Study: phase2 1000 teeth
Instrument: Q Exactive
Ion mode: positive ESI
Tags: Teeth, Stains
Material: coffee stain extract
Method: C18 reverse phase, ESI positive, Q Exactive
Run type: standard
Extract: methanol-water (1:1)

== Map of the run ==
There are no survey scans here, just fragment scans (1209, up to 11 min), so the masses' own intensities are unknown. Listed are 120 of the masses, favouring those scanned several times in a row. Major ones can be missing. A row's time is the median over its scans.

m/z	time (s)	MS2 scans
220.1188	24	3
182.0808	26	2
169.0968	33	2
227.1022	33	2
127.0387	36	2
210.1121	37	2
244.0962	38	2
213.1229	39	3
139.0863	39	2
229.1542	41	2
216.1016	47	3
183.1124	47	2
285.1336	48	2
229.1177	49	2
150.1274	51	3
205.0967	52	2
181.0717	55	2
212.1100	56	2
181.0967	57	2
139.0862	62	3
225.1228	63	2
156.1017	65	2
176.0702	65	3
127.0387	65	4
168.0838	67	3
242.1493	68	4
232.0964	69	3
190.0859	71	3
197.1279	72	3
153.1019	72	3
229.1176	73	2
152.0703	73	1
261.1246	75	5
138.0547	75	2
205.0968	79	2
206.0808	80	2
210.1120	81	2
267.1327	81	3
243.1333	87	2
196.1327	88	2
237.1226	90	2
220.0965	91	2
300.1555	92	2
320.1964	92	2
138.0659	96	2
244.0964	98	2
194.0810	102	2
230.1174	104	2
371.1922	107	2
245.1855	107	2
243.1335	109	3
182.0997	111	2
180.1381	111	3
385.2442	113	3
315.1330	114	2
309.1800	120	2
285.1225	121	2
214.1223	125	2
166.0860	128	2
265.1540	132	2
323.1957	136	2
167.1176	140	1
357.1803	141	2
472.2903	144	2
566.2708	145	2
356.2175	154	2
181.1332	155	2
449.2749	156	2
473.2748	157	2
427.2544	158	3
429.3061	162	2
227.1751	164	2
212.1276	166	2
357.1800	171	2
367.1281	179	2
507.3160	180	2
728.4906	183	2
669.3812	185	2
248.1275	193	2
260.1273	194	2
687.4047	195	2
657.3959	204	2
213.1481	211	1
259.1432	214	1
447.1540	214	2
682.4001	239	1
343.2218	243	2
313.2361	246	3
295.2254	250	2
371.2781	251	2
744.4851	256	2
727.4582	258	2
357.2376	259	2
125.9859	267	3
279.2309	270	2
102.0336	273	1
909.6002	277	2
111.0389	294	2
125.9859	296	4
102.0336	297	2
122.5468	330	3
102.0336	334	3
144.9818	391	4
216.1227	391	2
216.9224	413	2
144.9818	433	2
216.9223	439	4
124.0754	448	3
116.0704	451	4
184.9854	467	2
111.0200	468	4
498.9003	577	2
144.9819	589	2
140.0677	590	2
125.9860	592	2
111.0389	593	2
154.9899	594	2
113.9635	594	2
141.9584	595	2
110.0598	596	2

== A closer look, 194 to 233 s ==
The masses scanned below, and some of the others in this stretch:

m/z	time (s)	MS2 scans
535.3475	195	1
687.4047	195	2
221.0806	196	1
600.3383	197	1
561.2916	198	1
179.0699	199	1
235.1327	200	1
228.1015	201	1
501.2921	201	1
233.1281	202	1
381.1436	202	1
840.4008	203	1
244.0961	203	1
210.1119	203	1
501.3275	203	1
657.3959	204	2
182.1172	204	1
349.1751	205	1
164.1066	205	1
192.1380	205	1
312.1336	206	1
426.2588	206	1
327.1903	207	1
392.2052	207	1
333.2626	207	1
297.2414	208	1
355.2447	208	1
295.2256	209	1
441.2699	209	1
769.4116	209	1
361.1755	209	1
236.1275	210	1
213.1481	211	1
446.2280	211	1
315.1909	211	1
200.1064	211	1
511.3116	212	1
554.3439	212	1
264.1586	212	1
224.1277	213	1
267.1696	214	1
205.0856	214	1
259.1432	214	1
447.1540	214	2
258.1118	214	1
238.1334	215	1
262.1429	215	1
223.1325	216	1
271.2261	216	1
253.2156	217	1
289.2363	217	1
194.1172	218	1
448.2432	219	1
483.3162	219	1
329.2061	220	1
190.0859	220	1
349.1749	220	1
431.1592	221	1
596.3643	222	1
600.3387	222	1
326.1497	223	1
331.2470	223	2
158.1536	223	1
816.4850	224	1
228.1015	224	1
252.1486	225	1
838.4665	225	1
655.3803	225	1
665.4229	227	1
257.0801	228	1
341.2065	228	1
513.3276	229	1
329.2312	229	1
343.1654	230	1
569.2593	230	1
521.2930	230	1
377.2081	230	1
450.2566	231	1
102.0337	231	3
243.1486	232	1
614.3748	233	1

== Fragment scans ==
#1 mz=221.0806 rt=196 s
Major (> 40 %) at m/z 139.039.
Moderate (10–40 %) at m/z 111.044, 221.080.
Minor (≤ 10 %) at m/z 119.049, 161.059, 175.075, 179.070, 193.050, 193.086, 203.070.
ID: Level 3: related to the [M+H-H2O]+ ion of 3,4-Dihydroxymandelic acid, O=C(O)C(O)c1ccc(O)c(O)c1, with +C4H6 (+54.0470 Da). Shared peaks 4, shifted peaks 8. Ion formula C12H13O4+. The scaffold is a hypothesis.
Peaks:
111.044 C6H7O2+ loss of C6H6O2
139.039 C7H7O3+ loss of C5H6O
175.075 C11H11O2+ loss of CH2O2
193.086 C11H13O3+ loss of CO
203.070 C12H11O3+ loss of H2O
221.080 C12H13O4+ precursor

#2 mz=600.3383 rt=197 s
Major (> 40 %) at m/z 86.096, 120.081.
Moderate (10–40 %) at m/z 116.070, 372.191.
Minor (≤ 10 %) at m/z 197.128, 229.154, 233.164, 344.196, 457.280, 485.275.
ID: Ion C31H46N5O7+, likely [M+H]+ of C31H45N5O7; structure open. Estimated probability 0.99. Class: Polypeptides.
Peaks:
86.096 C5H12N+
116.070 C5H10NO2+
120.081 C8H10N+
197.128 C10H17N2O2+
229.154 C11H21N2O3+
344.196 C19H26N3O3+
372.191 C20H26N3O4+
457.280 C25H37N4O4+ loss of C6H9NO3
Chance of each structure for C31H45N5O7 [M+H]+:
CCC(C)C(NC(=O)C(Cc1ccccc1)NC(=O)C(CC(C)C)NC(=O)C1CCC(=O)N1)C(=O)N1CCCC1C(=O)O (in silico) 9%
CCC(C)C(NC(=O)C1CCC(=O)N1)C(=O)NC(Cc1ccccc1)C(=O)NC(C(=O)N1CCCC1C(=O)O)C(C)CC (in silico) 7%
not listed 84%

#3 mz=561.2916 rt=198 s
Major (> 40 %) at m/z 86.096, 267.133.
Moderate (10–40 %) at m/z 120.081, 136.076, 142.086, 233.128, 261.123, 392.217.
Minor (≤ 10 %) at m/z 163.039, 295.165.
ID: Fragments with one fitting formula: 142.086 C7H12NO2+, 136.076 C8H10NO+, 120.081 C8H10N+, 86.096 C5H12N+.

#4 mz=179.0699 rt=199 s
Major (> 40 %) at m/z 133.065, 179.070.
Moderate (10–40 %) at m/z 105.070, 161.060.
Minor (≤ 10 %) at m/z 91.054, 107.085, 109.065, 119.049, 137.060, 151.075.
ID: The ion is C10H11O3+. Estimated probability 1.00.
Peaks:
91.054 C7H7+ loss of C3H4O3
105.070 C8H9+ loss of C2H2O3
107.085 C8H11+ loss of C2O3
109.065 C7H9O+ loss of C3H2O2
119.049 C8H7O+ loss of C2H4O2
133.065 C9H9O+ loss of CH2O2
137.060 C8H9O2+ loss of C2H2O
151.075 C9H11O2+ loss of CO
161.060 C10H9O2+ loss of H2O
179.070 C10H11O3+ precursor

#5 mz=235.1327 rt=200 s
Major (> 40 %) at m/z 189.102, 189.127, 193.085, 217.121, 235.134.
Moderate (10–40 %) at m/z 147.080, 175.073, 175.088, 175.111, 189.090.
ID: The ion is C14H19O3+. Estimated probability 0.99.
Peaks:
147.080 C10H11O+ loss of C4H8O2
175.111 C12H15O+ loss of C2H4O2
189.090 C12H13O2+ loss of C2H6O
189.127 C13H17O+ loss of CH2O2
193.085 C11H13O3+ loss of C3H6
235.134 C14H19O3+ precursor

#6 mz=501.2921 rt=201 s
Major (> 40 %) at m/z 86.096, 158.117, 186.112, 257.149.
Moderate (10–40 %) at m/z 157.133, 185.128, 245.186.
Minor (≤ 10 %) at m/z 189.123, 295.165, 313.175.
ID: Fragments with one fitting formula: 158.117 C8H16NO2+, 157.133 C8H17N2O+, 86.096 C5H12N+.

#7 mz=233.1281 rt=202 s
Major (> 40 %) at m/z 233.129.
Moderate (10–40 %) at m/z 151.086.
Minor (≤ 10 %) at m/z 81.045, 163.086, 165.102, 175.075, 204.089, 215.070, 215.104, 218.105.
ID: Tentative composition C13H17N2O2+. Estimated probability 0.60.
Peaks:
81.045 C4H5N2+ loss of C9H12O2
151.086 C8H11N2O+ loss of C5H6O
163.086 C9H11N2O+ loss of C4H6O
165.102 C9H13N2O+ loss of C4H4O
175.075 C11H11O2+ loss of C2H6N2
204.089 C11H12N2O2+•
218.105 C12H14N2O2+•
233.129 C13H17N2O2+ precursor

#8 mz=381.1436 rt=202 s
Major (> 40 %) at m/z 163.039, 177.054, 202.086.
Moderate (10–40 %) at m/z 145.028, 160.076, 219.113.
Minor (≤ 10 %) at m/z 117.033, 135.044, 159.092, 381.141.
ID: Tentatively COC(=O)C(Cc1c[nH]c2ccccc12)NC(=O)C=Cc1ccc(O)c(O)c1 (C21H20N2O5, [M+H]+). Estimated probability 0.57.
Peaks:
117.033 C8H5O+
135.044 C8H7O2+
145.028 C9H5O2+
159.092 C10H11N2+
160.076 C10H10NO+
163.039 C9H7O3+
177.054 C10H9O3+
202.086 C12H12NO2+ loss of C9H9NO3
219.113 C12H15N2O2+ loss of C9H6O3
381.141 C21H21N2O5+ precursor
Chance of each structure for C21H20N2O5 [M+H]+:
COC(=O)C(Cc1c[nH]c2ccccc12)NC(=O)C=Cc1ccc(O)c(O)c1 57%
not listed 43%

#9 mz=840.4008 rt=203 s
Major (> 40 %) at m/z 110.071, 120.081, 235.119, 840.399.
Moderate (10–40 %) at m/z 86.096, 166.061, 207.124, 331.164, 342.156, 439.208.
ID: Ion C43H54N9O9+, likely [M+H]+ of C43H53N9O9; structure open. Estimated probability 0.87.
Peaks:
86.096 C5H12N+
110.071 C5H8N3+
120.081 C8H10N+
166.061 C7H8N3O2+
207.124 C10H15N4O+
235.119 C11H15N4O2+
331.164 C18H23N2O4+
342.156 C17H20N5O3+
840.399 C43H54N9O9+ precursor

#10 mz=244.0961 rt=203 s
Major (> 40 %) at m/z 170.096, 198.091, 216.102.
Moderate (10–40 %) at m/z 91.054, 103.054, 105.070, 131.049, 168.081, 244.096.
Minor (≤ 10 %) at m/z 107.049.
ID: Likely 2-(2-formylpyrrol-1-yl)-3-phenylpropanoic acid, O=Cc1cccn1C(Cc1ccccc1)C(=O)O (C14H13NO3, [M+H]+). Estimated probability 0.71.
Peaks:
91.054 C7H7+ benzyl/tropylium
103.054 C8H7+ loss of C6H7NO3
105.070 C8H9+ loss of C6H5NO3
107.049 C7H7O+ loss of C7H7NO2
131.049 C9H7O+ loss of C5H7NO2
168.081 C12H10N+ loss of C2H4O3
170.096 C12H12N+ loss of C2H2O3
198.091 C13H12NO+ loss of CH2O2
216.102 C13H14NO2+ loss of CO
244.096 C14H14NO3+ precursor
Chance of each structure for C14H13NO3 [M+H]+:
2-(2-formylpyrrol-1-yl)-3-phenylpropanoic acid, O=Cc1cccn1C(Cc1ccccc1)C(=O)O 71%
O=C(O)C1=CCC2C(Cc3ccccc3)C(=O)N12 4%
not listed 25%

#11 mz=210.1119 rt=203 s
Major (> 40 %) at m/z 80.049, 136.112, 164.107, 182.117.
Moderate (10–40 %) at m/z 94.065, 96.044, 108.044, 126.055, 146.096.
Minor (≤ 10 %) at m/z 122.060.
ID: The ion is C11H16NO3+. Possibly formed in the source. Estimated probability 1.00.
Peaks:
80.049 C5H6N+ loss of C6H10O3
94.065 C6H8N+ loss of C5H8O3
96.044 C5H6NO+ loss of C6H10O2
108.044 C6H6NO+ loss of C5H10O2
122.060 C7H8NO+ loss of C4H8O2
126.055 C6H8NO2+ loss of C5H8O
136.112 C9H14N+ loss of C2H2O3
146.096 C10H12N+ loss of CH2O2 + H2O
164.107 C10H14NO+ loss of CH2O2
182.117 C10H16NO2+ loss of CO

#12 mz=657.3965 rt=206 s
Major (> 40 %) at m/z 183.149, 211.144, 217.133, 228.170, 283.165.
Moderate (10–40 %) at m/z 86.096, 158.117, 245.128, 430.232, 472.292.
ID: Ion C34H53N6O7+, likely [M+H]+ of C34H52N6O7; structure open. Estimated probability 0.99. Class: Polypeptides.
Peaks:
86.096 C5H12N+
158.117 C8H16NO2+
183.149 C10H19N2O+
211.144 C11H19N2O2+
217.133 C13H17N2O+
228.170 C11H22N3O2+
245.128 C14H17N2O2+
283.165 C14H23N2O4+
430.232 C23H32N3O5+
472.292 C25H38N5O4+ loss of C9H15NO3

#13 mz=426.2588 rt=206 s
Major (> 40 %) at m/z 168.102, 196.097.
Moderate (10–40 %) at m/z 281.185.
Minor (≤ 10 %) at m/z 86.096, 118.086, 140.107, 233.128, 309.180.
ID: Ion C21H36N3O6+, likely [M+H]+ of C21H35N3O6; structure open. Estimated probability 0.75.
Peaks:
86.096 C5H12N+
168.102 C9H14NO2+
196.097 C10H14NO3+
281.185 C15H25N2O3+ loss of C6H11NO3
309.180 C16H25N2O4+ loss of C5H11NO2

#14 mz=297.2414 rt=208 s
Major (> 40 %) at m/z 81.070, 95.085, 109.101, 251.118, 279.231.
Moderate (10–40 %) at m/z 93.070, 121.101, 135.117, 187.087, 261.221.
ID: Losses from the precursor: H2O to 279.231, 2 H2O to 261.221. Fragments with one fitting formula: 135.117 C10H15+, 121.101 C9H13+, 109.101 C8H13+, 95.085 C7H11+, 93.070 C7H9+, 81.070 C6H9+.

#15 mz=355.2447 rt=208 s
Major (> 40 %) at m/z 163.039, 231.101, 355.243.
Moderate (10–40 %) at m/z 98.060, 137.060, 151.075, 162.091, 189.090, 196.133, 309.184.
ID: The ion is C18H36NaO5+. Another ion of the same compound would help confirm this.

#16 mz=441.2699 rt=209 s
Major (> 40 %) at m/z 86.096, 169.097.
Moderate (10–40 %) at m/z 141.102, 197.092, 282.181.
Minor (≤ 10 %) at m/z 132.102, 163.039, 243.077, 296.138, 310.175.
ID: Tentative composition C21H37N4O6+. Estimated probability 0.81.
Peaks:
86.096 C5H12N+
141.102 C7H13N2O+
169.097 C8H13N2O2+
197.092 C9H13N2O3+
282.181 C14H24N3O3+ loss of C7H13NO3
310.175 C15H24N3O4+ loss of C6H13NO2

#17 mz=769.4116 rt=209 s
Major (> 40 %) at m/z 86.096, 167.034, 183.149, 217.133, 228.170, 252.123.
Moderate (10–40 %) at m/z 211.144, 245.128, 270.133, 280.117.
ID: Fragments with one fitting formula: 86.096 C5H12N+.

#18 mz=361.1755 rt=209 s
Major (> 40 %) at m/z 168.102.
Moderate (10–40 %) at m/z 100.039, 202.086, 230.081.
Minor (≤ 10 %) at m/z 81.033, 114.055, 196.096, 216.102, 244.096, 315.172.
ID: Ion C19H25N2O5+, likely [M+H]+ of C19H24N2O5; structure open. Estimated probability 0.79.
Peaks:
81.033 C5H5O+
100.039 C4H6NO2+
114.055 C5H8NO2+
168.102 C9H14NO2+ loss of C10H11NO3
196.096 C10H14NO3+ loss of C9H11NO2
202.086 C12H12NO2+ loss of C7H13NO3
216.102 C13H14NO2+ loss of C6H11NO3
230.081 C13H12NO3+ loss of C6H13NO2
244.096 C14H14NO3+ loss of C5H11NO2

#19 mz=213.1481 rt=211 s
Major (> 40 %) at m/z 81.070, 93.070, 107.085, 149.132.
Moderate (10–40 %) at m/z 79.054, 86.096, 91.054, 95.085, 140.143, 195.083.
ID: Losses from the precursor: CH2O2 + H2O to 149.132. Fragments with one fitting formula: 149.132 C11H17+, 140.143 C9H18N+, 107.085 C8H11+, 95.085 C7H11+, 93.070 C7H9+, 81.070 C6H9+, 79.054 C6H7+.

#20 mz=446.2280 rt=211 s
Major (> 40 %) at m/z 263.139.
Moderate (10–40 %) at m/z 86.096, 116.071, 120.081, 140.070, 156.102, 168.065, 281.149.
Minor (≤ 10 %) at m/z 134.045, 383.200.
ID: Tentative composition C23H32N3O6+. Estimated probability 0.60.
Peaks:
86.096 C5H12N+
116.071 C5H10NO2+
120.081 C8H10N+
134.045 C4H8NO4+
140.070 C7H10NO2+
156.102 C8H14NO2+
168.065 C8H10NO3+
263.139 C14H19N2O3+ loss of C9H13NO3
281.149 C14H21N2O4+ loss of C9H11NO2

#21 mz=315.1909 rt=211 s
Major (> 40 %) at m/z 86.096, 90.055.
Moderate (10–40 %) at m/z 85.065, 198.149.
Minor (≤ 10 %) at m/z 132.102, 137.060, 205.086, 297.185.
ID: Ion C15H27N2O5+, likely [M+H]+ of C15H26N2O5; structure open. Estimated probability 0.97. Class: Carboxylic acids and derivatives.
Peaks:
85.065 C5H9O+
86.096 C5H12N+
90.055 C3H8NO2+
132.102 C6H14NO2+ loss of C9H13NO3
137.060 C8H9O2+ loss of C7H18N2O3
198.149 C11H20NO2+ loss of C4H7NO3

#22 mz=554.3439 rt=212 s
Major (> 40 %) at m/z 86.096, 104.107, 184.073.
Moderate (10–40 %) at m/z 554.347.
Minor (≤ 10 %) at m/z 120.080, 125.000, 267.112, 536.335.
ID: A weak lead: PC 18:0;O, C26H52NO9P, [M+H]+. Estimated probability 0.92.
Peaks:
86.096 C5H12N+
104.107 C5H14NO+
120.080 C8H10N+
125.000 C2H6O4P+
184.073 C5H15NO4P+
536.335 C26H51NO8P+ loss of H2O
554.347 C26H53NO9P+ precursor

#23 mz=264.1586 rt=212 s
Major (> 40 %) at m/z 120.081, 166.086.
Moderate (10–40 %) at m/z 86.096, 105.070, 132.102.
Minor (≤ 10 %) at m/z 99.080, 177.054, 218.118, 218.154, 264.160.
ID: Ion C15H22NO3+, likely [M+H]+ of C15H21NO3; structure open. Estimated probability 1.00. Class: Carboxylic acids and derivatives.
Peaks:
86.096 C5H12N+ loss of C10H10O3
99.080 C6H11O+ loss of C9H11NO2
105.070 C8H9+ loss of C7H13NO3
120.081 C8H10N+ loss of C7H12O3
132.102 C6H14NO2+ loss of C9H8O
166.086 C9H12NO2+ loss of C6H10O
177.054 C10H9O3+ loss of C5H13N
218.154 C14H20NO+ loss of CH2O2
264.160 C15H22NO3+ precursor

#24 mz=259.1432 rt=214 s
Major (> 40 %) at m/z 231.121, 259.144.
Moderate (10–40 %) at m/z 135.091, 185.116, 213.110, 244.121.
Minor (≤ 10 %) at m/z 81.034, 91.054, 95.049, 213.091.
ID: Ion C15H19N2O2+, likely [M+H]+ of C15H18N2O2; structure open.

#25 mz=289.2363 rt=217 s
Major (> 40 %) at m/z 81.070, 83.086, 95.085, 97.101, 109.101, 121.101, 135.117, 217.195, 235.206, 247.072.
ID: Ion C16H33O4+, likely [M+H]+ of C16H32O4; structure open. Estimated probability 0.95.
Peaks:
81.070 C6H9+
83.086 C6H11+
95.085 C7H11+
97.101 C7H13+ loss of C9H20O4
109.101 C8H13+
121.101 C9H13+
135.117 C10H15+
217.195 C16H25+
235.206 C16H27O+ loss of 3 H2O
Chance of each structure for C16H32O4 [M+H]+:
10,16-dihydroxyhexadecanoic acid, O=C(O)CCCCCCCCC(O)CCCCCCO 13%
9,16-dihydroxy-palmitic acid, O=C(O)CCCCCCCC(O)CCCCCCCO 5%
11,16-dihydroxyhexadecanoic acid, O=C(O)CCCCCCCCCC(O)CCCCCO 3%
not listed 79%

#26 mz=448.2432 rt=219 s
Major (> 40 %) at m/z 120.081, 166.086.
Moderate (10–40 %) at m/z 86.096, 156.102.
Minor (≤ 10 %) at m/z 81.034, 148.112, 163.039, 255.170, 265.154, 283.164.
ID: Ion C23H34N3O6+, likely [M+H]+ of C23H33N3O6; structure open. Estimated probability 0.96.
Peaks:
86.096 C5H12N+
120.081 C8H10N+
156.102 C8H14NO2+
166.086 C9H12NO2+
255.170 C13H23N2O3+ loss of C10H11NO3
283.164 C14H23N2O4+ loss of C9H11NO2

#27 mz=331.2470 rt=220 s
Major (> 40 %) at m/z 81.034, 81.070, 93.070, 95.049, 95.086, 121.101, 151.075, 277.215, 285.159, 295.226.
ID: Losses from the precursor: 2 H2O to 295.226, 3 H2O to 277.215. Fragments with one fitting formula: 121.101 C9H13+, 95.086 C7H11+, 95.049 C6H7O+, 93.070 C7H9+, 81.070 C6H9+, 81.034 C5H5O+.

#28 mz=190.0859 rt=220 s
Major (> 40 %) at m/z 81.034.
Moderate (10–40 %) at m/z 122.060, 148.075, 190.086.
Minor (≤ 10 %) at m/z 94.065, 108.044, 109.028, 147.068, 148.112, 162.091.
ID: The ion is C11H12NO2+. Estimated probability 0.99.
Peaks:
81.034 C5H5O+ loss of C6H7NO
94.065 C6H8N+ loss of C5H4O2
122.060 C7H8NO+ loss of C4H4O
148.075 C9H10NO+ loss of C2H2O
190.086 C11H12NO2+ precursor

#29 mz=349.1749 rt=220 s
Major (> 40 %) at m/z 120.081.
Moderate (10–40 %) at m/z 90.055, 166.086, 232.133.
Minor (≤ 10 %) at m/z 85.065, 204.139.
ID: Ion C18H25N2O5+, likely [M+H]+ of C18H24N2O5; structure open. Estimated probability 0.85.
Peaks:
90.055 C3H8NO2+
120.081 C8H10N+
166.086 C9H12NO2+ loss of C9H13NO3
232.133 C14H18NO2+ loss of C4H7NO3

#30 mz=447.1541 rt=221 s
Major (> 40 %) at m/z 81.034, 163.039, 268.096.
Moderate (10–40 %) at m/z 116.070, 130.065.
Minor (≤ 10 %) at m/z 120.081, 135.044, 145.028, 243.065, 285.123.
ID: Ion C25H23N2O6+, likely [M+H]+ of C25H22N2O6; structure open. Estimated probability 0.95. Class: Carboxylic acids and derivatives.
Peaks:
81.034 C5H5O+
116.070 C5H10NO2+
120.081 C8H10N+
130.065 C9H8N+
135.044 C8H7O2+
145.028 C9H5O2+
163.039 C9H7O3+
243.065 C14H11O4+
268.096 C16H14NO3+ loss of C9H9NO3
285.123 C16H17N2O3+ loss of C9H6O3
Chance of each structure for C25H22N2O6 [M+H]+:
O=C(O)C(Cc1c[nH]c2ccccc12)N(Cc1ccco1)C(=O)C=Cc1ccc(O)c(O)c1 (in silico) 22%
not listed 78%

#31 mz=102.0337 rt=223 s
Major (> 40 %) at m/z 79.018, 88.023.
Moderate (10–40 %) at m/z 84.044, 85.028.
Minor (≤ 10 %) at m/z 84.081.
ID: Tentative composition C7H4N+. Another ion of the same compound would help confirm this. Much of the strong signal is not assigned to this ion.

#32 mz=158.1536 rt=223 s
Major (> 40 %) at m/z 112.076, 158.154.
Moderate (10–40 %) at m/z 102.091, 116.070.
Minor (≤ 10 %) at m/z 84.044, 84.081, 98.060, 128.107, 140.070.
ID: Ion C9H20NO+, likely [M+H]+ of C9H19NO; structure open.

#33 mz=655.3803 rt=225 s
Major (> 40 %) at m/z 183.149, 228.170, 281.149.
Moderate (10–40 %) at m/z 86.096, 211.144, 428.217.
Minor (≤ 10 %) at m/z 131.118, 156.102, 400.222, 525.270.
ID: Ion C34H51N6O7+, likely [M+H]+ of C34H50N6O7; structure open. Estimated probability 0.84.
Peaks:
86.096 C5H12N+
131.118 C6H15N2O+
156.102 C8H14NO2+
183.149 C10H19N2O+
211.144 C11H19N2O2+
228.170 C11H22N3O2+
281.149 C14H21N2O4+
400.222 C22H30N3O4+
428.217 C23H30N3O5+
525.270 C28H37N4O6+ loss of C6H14N2O

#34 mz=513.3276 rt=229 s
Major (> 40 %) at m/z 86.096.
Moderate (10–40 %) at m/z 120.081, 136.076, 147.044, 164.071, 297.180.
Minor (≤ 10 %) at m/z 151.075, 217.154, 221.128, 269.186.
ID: Fragments with one fitting formula: 136.076 C8H10NO+, 120.081 C8H10N+, 86.096 C5H12N+. Formula candidates: C25H45N4O7+, score 0.14.

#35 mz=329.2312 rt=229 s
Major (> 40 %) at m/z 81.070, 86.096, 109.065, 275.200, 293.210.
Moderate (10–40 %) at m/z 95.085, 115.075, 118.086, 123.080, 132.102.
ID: Losses from the precursor: 2 H2O to 293.210, 3 H2O to 275.200. Fragments with one fitting formula: 123.080 C8H11O+, 118.086 C5H12NO2+, 115.075 C6H11O2+, 109.065 C7H9O+, 95.085 C7H11+, 86.096 C5H12N+, 81.070 C6H9+.

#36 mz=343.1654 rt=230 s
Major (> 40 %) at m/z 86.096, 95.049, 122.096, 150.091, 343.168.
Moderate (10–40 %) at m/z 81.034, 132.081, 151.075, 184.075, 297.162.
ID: Formula candidates: C19H23N2O4+, score 0.83. The first would be C19H22N2O4 as [M+H]+. Assuming C19H23N2O4+: assigned ions: 184.075 C12H10NO+, 151.075 C9H11O2+, 150.091 C9H12NO+, 132.081 C9H10N+, 122.096 C8H12N+, 95.049 C6H7O+, 86.096 C5H12N+, 81.034 C5H5O+.

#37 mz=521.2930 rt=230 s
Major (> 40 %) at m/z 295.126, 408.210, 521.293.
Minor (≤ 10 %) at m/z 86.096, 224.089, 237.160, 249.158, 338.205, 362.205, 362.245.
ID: Ion C24H42N4NaO7+, likely [M+Na]+ of C24H42N4O7; structure open. Estimated probability 0.89. Class: Carboxylic acids and derivatives.
Peaks:
86.096 C5H12N+
224.089 C9H15NNaO4+
237.160 C13H21N2O2+
249.158 C14H21N2O2+
295.126 C12H20N2NaO5+
338.205 C15H29N3NaO4+ loss of C9H13NO3
362.205 C17H29N3NaO4+ loss of C7H13NO3
408.210 C18H31N3NaO6+ loss of C6H11NO
521.293 C24H42N4NaO7+ precursor

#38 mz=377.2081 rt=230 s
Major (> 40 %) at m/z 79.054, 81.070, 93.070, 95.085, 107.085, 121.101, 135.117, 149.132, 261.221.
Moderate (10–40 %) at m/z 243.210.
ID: Fragments with one fitting formula: 149.132 C11H17+, 135.117 C10H15+, 121.101 C9H13+, 107.085 C8H11+, 95.085 C7H11+, 93.070 C7H9+, 81.070 C6H9+, 79.054 C6H7+. Formula candidates: C23H30NaO3+, score 0.14; C20H34KO4+, score 0.11.

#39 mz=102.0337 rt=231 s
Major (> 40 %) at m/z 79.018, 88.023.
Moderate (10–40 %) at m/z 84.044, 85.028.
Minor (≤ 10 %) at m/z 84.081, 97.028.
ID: Tentative composition C7H4N+. Another ion of the same compound would help confirm this. Much of the strong signal is not assigned to this ion.

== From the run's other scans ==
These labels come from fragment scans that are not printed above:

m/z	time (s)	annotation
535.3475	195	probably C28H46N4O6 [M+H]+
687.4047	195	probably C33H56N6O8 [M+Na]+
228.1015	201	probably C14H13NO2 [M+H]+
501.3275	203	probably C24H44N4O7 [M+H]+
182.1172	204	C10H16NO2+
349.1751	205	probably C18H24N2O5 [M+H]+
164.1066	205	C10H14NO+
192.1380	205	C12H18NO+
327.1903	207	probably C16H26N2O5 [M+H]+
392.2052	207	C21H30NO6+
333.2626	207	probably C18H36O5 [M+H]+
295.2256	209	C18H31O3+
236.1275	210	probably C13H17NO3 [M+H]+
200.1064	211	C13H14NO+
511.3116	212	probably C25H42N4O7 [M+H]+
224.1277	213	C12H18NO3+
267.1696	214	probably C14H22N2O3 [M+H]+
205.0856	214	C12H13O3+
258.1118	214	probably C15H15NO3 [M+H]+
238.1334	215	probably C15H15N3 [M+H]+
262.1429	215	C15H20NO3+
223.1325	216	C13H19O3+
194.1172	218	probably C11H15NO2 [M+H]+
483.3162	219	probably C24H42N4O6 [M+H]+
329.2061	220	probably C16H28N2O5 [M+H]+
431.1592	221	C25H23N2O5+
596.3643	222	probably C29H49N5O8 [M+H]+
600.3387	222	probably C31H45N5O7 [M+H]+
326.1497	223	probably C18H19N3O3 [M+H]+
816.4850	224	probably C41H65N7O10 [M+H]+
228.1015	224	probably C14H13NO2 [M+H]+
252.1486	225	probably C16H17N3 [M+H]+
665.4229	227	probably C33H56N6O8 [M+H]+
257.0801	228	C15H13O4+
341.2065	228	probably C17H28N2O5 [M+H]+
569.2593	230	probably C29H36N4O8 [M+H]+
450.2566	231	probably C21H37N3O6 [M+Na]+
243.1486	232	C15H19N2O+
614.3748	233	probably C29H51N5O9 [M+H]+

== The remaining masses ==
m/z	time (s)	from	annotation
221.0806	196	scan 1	C12H13O4+
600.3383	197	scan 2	probably C31H45N5O7 [M+H]+
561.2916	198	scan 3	not assigned
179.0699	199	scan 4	C10H11O3+
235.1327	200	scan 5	C14H19O3+
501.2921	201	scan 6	not assigned
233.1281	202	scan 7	tentatively C13H17N2O2+
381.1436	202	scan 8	tentatively COC(=O)C(Cc1c[nH]c2ccccc12)NC(=O)C=Cc1ccc(O)c(O)c1, C21H20N2O5 [M+H]+
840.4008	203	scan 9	probably C43H53N9O9 [M+H]+
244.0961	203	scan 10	likely 2-(2-formylpyrrol-1-yl)-3-phenylpropanoic acid, C14H13NO3 [M+H]+
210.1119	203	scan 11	C11H16NO3+
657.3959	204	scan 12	probably C34H52N6O7 [M+H]+
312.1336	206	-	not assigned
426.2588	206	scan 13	probably C21H35N3O6 [M+H]+
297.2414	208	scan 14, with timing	probably [M+H-2H2O]+ of the molecule that gives 333.2626 (C18H36O5)
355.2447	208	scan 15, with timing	probably [M+Na]+ of the molecule that gives 333.2626 (C18H36O5)
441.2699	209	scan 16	tentatively C21H37N4O6+
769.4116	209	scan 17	not assigned
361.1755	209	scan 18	probably C19H24N2O5 [M+H]+
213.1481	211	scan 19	not assigned
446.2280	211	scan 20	tentatively C23H32N3O6+
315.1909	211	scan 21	probably C15H26N2O5 [M+H]+
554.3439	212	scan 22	tentatively PC 18:0;O, C26H52NO9P [M+H]+
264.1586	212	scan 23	probably C15H21NO3 [M+H]+
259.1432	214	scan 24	probably C15H18N2O2 [M+H]+
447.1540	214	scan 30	probably C25H22N2O6 [M+H]+
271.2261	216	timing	probably [M+H-H2O]+ of the molecule that gives 289.2363 (C16H32O4)
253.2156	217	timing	probably [M+H-2H2O]+ of the molecule that gives 289.2363 (C16H32O4)
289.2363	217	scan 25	probably C16H32O4 [M+H]+
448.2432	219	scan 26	probably C23H33N3O6 [M+H]+
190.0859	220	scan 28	C11H12NO2+
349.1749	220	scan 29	probably C18H24N2O5 [M+H]+
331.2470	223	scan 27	not assigned
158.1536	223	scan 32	probably C9H19NO [M+H]+
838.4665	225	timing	probably [M+Na]+ of the molecule that gives 816.4850 (C41H65N7O10)
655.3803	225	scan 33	probably C34H50N6O7 [M+H]+
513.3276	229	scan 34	not assigned
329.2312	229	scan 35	not assigned
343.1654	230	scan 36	not assigned
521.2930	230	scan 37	probably C24H42N4O7 [M+Na]+
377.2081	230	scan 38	not assigned
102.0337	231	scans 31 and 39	tentatively C7H4N+ (the spectrum may be mixed)

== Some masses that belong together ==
- At 207 s, 3 masses probably come from one molecule, C18H36O5: 333.2626 [M+H]+, 355.2447 [M+Na]+ and 297.2414 [M+H-2H2O]+.
- At 217 s, 3 masses probably come from one molecule, C16H32O4: 289.2363 [M+H]+, 271.2261 [M+H-H2O]+ and 253.2156 [M+H-2H2O]+.
- At 224 s, 2 masses probably come from one molecule, C41H65N7O10: 816.4850 [M+H]+ and 838.4665 [M+Na]+.